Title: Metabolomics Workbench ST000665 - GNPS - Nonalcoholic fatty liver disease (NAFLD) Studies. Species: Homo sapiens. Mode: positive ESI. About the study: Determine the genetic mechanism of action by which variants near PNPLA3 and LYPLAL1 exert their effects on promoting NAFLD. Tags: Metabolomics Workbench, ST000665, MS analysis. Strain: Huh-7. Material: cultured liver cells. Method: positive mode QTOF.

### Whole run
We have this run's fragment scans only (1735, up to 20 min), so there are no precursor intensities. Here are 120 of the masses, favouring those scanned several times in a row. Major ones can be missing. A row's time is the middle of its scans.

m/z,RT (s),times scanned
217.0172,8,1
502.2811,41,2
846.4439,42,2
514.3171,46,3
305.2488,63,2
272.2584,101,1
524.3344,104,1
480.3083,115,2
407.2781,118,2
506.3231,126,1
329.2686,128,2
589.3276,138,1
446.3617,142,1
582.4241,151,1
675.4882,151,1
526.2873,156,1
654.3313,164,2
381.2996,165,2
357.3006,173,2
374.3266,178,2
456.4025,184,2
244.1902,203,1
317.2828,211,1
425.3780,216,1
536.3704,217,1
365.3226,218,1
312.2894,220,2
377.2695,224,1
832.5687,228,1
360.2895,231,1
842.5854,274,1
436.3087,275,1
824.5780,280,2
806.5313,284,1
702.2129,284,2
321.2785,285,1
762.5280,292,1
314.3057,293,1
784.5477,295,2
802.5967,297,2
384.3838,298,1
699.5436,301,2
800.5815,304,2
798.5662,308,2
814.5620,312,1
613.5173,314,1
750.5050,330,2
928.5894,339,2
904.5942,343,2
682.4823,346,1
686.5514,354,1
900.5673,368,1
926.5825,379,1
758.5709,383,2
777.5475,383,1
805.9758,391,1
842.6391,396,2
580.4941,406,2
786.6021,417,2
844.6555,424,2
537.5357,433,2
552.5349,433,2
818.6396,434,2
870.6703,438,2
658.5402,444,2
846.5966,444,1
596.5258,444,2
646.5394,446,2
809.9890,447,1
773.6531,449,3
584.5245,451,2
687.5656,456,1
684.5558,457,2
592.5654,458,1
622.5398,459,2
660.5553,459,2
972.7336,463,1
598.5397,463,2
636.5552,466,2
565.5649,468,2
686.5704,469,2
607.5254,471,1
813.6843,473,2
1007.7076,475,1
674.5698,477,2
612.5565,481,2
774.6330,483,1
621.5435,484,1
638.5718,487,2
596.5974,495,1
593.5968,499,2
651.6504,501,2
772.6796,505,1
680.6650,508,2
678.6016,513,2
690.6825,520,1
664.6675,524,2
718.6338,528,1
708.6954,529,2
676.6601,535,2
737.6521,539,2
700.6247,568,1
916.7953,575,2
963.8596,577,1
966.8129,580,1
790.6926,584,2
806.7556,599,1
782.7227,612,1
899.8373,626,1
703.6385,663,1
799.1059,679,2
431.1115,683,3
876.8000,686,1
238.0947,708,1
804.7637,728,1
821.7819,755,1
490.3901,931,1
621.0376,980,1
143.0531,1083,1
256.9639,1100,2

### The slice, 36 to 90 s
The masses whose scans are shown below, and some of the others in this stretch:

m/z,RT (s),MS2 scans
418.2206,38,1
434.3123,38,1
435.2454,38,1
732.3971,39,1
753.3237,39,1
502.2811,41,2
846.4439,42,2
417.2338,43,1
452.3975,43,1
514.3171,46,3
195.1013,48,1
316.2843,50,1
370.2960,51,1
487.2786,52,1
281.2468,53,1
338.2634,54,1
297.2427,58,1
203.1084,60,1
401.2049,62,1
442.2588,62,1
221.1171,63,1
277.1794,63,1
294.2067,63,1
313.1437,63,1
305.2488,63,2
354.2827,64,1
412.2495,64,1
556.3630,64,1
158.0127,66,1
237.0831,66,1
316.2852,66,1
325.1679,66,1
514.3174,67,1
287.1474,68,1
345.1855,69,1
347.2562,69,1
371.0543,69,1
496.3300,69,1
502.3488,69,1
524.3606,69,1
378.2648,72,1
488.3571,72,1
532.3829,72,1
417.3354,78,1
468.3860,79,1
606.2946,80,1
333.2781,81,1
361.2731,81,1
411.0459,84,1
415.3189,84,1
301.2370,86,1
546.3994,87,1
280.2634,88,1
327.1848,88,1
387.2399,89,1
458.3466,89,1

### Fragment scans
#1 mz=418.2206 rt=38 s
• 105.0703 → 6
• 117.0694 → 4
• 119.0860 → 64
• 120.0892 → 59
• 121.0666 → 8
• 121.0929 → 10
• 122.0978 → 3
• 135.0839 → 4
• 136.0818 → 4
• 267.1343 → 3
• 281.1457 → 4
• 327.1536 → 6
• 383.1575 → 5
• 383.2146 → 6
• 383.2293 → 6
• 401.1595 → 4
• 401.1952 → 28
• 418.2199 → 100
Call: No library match. No confident formula. Mass differences fit NH3 to 401.1952. Small ions: 119.0860 C9H11+, 117.0694 C9H9+, 105.0703 C8H9+.

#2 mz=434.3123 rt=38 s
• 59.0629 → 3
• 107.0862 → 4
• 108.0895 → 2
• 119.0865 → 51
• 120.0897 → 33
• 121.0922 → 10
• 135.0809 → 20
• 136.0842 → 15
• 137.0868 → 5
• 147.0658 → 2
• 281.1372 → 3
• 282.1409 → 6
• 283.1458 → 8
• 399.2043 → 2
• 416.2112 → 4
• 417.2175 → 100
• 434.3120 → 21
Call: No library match. No confident formula. Small ions: 135.0809 C9H11O+, 119.0865 C9H11+.

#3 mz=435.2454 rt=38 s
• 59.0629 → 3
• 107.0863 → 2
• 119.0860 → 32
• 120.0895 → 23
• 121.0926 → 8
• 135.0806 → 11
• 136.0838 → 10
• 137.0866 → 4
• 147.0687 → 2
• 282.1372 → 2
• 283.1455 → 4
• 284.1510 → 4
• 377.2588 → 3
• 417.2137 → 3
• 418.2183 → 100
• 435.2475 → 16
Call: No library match. Candidate ion formulas, none certain: C19H39N4O3S2+ 0.20. Mass differences fit NH3 to 418.2183. Small ions: 119.0860 C9H11+.

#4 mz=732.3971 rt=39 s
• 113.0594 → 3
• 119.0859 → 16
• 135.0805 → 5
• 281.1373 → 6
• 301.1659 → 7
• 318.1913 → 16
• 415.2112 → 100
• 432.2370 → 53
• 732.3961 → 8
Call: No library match. Candidate ion formulas, none certain: C39H58NO12+ 0.15. Small ions: 119.0859 C9H11+.

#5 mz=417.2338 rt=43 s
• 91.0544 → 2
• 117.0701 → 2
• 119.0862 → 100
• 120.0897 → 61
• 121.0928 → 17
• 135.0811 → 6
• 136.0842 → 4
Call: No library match. No confident formula. Small ions: 135.0811 C9H11O+, 119.0862 C9H11+.

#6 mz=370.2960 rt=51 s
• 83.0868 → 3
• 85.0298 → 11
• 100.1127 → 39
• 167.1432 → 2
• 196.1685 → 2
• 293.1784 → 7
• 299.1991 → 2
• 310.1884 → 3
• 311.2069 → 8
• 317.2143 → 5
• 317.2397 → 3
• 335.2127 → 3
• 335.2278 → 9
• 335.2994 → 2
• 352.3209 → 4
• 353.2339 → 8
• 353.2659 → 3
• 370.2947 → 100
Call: Assigned product ions: 167.1432 C11H19O+, 100.1127 C6H14N+. Ion formula probably C21H40NO4+.

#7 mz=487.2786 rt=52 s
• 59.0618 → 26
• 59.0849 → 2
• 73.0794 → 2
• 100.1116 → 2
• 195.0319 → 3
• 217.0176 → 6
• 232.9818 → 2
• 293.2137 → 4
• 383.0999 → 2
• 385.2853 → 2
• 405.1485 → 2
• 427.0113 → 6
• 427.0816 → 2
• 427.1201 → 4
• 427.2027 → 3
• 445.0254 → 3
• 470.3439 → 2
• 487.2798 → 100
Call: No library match. No confident formula. Small ions: 100.1116 C6H14N+, 59.0849 C4H11+.

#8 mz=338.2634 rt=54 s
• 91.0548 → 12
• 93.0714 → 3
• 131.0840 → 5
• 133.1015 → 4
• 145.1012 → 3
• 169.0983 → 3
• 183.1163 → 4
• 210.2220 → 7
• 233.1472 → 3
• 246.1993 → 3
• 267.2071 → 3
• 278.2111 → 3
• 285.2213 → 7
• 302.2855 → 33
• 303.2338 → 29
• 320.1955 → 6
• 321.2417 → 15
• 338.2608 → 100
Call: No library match. No confident formula. Small ions: 133.1015 C10H13+, 91.0548 C7H7+. Often a marker: 91.0548 (benzyl or tropylium); isomers are possible.

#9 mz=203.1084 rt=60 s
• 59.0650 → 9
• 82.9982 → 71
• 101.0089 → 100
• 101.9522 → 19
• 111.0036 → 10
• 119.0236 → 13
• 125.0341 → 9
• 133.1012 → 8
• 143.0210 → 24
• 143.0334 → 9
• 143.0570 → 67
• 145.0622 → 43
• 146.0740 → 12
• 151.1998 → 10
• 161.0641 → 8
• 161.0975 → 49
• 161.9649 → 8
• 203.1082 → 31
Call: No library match. No confident formula. Mass differences fit C2H2O to 161.0975. Small ions: 133.1012 C10H13+.

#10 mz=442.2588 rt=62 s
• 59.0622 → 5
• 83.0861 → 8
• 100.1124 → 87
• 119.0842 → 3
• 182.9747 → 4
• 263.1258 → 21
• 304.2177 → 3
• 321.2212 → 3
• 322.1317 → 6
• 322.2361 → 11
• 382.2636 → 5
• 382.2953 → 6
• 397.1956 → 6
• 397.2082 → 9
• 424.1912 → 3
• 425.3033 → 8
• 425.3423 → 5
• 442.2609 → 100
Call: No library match. No confident formula. Small ions: 100.1124 C6H14N+, 83.0861 C6H11+.

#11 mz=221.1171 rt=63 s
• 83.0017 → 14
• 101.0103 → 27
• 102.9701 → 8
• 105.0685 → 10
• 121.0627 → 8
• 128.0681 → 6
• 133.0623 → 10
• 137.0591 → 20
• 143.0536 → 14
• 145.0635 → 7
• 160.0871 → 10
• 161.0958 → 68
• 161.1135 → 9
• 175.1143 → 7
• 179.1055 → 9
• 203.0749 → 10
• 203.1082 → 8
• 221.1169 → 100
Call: Ion formula probably C13H17O3+. The call may need more than this one scan.

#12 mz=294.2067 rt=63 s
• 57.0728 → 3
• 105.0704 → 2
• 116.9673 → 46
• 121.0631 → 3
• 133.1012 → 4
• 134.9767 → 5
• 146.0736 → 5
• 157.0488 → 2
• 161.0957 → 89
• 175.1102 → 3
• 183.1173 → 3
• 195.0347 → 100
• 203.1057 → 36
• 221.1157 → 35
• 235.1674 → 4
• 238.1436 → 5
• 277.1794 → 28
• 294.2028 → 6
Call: Ion formula probably C17H28NO3+. Another ion of the same compound would help confirm this. Some main peaks are unassigned, so the spectrum may be mixed.

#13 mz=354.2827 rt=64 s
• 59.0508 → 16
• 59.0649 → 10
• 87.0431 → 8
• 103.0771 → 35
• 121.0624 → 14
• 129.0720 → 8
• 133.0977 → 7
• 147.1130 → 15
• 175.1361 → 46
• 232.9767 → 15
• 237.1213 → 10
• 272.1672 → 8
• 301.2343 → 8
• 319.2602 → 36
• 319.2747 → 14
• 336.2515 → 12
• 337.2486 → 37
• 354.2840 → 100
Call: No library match. No confident formula. Small ions: 147.1130 C6H15N2O2+.

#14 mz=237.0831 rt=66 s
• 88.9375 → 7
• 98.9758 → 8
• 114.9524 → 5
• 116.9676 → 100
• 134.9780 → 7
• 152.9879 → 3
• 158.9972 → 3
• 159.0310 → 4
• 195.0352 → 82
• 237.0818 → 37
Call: Likely inorganic or metal-containing ion. Estimated probability 0.93.

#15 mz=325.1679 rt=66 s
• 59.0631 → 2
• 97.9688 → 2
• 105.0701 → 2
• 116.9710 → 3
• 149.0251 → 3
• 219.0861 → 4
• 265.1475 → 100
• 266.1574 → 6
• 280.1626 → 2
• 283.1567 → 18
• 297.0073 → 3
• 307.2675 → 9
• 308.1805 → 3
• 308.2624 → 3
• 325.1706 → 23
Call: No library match. Candidate ion formulas, none certain: C14H29O6S+ 0.13. Mass differences fit C2H2O to 283.1567, C2H4O2 to 265.1475.

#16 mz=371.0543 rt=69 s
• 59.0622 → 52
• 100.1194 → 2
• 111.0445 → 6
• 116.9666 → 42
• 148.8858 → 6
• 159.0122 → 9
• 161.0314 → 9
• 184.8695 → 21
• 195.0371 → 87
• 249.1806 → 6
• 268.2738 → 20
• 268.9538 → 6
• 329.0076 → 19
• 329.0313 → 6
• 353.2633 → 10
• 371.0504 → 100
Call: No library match. No confident formula. Mass differences fit C3H6 to 329.0076. Small ions: 111.0445 C6H7O2+.

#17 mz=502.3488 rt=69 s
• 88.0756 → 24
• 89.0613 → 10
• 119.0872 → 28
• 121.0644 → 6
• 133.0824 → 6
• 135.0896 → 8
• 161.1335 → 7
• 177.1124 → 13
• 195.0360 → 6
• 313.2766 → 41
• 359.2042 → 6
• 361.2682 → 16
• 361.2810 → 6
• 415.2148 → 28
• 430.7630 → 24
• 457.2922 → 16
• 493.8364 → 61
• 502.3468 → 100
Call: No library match. No confident formula. Mass differences fit C2H7N to 457.2922. Small ions: 161.1335 C12H17+, 88.0756 C4H10NO+.

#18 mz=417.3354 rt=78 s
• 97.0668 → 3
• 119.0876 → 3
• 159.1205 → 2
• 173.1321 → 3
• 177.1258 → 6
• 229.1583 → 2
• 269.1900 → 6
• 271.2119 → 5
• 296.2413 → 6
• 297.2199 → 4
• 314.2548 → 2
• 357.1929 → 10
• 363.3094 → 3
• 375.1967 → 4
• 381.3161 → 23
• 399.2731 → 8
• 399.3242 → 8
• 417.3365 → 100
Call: Peaks explained: 399.3242 C27H43O2+, 381.3161 C27H41O+. The ion is C27H45O3+.

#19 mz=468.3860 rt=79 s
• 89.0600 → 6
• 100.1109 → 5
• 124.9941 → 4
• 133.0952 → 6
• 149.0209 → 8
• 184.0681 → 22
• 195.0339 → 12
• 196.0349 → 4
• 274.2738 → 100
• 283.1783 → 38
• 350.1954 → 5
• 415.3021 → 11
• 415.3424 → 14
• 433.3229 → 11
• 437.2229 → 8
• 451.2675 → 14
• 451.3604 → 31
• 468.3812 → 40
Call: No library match. No confident formula. Mass differences fit NH3 to 451.3604. Small ions: 89.0600 C4H9O2+.

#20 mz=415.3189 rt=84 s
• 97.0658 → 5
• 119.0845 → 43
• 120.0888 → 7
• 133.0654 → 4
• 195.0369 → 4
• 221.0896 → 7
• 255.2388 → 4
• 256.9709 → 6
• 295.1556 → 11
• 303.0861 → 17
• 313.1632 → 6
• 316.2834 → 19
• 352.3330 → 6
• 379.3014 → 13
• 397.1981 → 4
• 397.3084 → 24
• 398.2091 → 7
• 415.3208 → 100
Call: Peaks explained: 397.3084 C27H41O2+, 379.3014 C27H39O+, 97.0658 C6H9O+. Ion formula probably C27H43O3+.

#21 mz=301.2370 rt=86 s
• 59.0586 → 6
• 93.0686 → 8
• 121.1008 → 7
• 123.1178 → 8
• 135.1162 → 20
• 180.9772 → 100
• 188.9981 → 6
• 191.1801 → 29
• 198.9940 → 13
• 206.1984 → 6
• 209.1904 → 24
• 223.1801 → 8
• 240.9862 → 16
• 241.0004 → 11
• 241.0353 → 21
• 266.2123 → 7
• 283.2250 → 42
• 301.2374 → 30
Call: Assigned product ions: 209.1904 C14H25O+, 191.1801 C14H23+, 135.1162 C10H15+. Ion formula probably C17H33O4+.

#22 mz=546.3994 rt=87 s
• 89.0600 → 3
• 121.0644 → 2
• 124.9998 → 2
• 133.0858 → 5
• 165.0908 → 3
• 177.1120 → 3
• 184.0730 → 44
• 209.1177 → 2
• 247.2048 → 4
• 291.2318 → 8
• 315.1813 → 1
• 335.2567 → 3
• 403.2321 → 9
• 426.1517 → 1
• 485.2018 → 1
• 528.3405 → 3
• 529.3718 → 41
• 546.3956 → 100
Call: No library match. No confident formula. Mass differences fit NH3 to 529.3718. Small ions: 89.0600 C4H9O2+.

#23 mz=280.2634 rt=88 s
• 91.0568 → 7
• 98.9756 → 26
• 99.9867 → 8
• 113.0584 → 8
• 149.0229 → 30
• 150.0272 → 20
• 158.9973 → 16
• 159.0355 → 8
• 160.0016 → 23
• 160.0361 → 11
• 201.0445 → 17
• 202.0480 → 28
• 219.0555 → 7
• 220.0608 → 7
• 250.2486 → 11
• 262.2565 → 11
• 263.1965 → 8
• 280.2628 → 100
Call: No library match. No confident formula.

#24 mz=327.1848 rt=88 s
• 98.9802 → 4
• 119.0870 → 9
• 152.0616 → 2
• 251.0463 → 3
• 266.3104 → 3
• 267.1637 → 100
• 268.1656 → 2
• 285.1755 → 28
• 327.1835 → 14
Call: Likely metal adduct ion. Estimated probability 0.59.

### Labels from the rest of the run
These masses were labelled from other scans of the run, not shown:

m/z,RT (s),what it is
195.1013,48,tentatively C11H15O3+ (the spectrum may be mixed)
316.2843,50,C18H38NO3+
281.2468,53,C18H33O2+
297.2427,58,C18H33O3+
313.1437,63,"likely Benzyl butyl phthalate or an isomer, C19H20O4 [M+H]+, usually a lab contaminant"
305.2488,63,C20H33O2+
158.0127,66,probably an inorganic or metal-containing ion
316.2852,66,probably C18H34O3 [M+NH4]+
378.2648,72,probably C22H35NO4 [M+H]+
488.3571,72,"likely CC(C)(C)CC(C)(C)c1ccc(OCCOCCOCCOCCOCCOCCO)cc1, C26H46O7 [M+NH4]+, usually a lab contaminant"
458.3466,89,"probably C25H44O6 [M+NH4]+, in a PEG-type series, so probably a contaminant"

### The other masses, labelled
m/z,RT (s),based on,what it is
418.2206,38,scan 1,unknown
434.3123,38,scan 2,unknown
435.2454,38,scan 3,unknown
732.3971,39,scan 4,unknown
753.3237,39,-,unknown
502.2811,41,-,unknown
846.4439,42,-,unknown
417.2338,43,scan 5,unknown
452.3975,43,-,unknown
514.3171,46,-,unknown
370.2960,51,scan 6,tentatively C21H40NO4+
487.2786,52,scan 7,unknown
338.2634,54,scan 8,unknown
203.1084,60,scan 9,unknown
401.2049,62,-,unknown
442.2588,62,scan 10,unknown
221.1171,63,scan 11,tentatively C13H17O3+
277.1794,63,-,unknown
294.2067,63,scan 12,tentatively C17H28NO3+ (the spectrum may be mixed)
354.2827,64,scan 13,unknown
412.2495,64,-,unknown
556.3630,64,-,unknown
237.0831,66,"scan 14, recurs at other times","probably an inorganic or metal-containing ion (perhaps background, or a peak's tail)"
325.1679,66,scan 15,unknown
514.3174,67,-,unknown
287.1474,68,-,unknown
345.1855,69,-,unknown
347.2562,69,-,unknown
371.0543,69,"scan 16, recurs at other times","unknown (perhaps background, or a peak's tail)"
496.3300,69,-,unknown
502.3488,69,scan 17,unknown
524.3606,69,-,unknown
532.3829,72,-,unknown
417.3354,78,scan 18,probably C27H45O3+
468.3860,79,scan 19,unknown
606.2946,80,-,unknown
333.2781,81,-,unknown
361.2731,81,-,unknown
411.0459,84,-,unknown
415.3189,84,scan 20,tentatively C27H43O3+
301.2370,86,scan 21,tentatively C17H33O4+
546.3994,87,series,"likely a PEG-type polymer or detergent, one of a series 44.026 Da apart in neutral mass"
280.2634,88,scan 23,unknown
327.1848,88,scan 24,probably a metal adduct ion
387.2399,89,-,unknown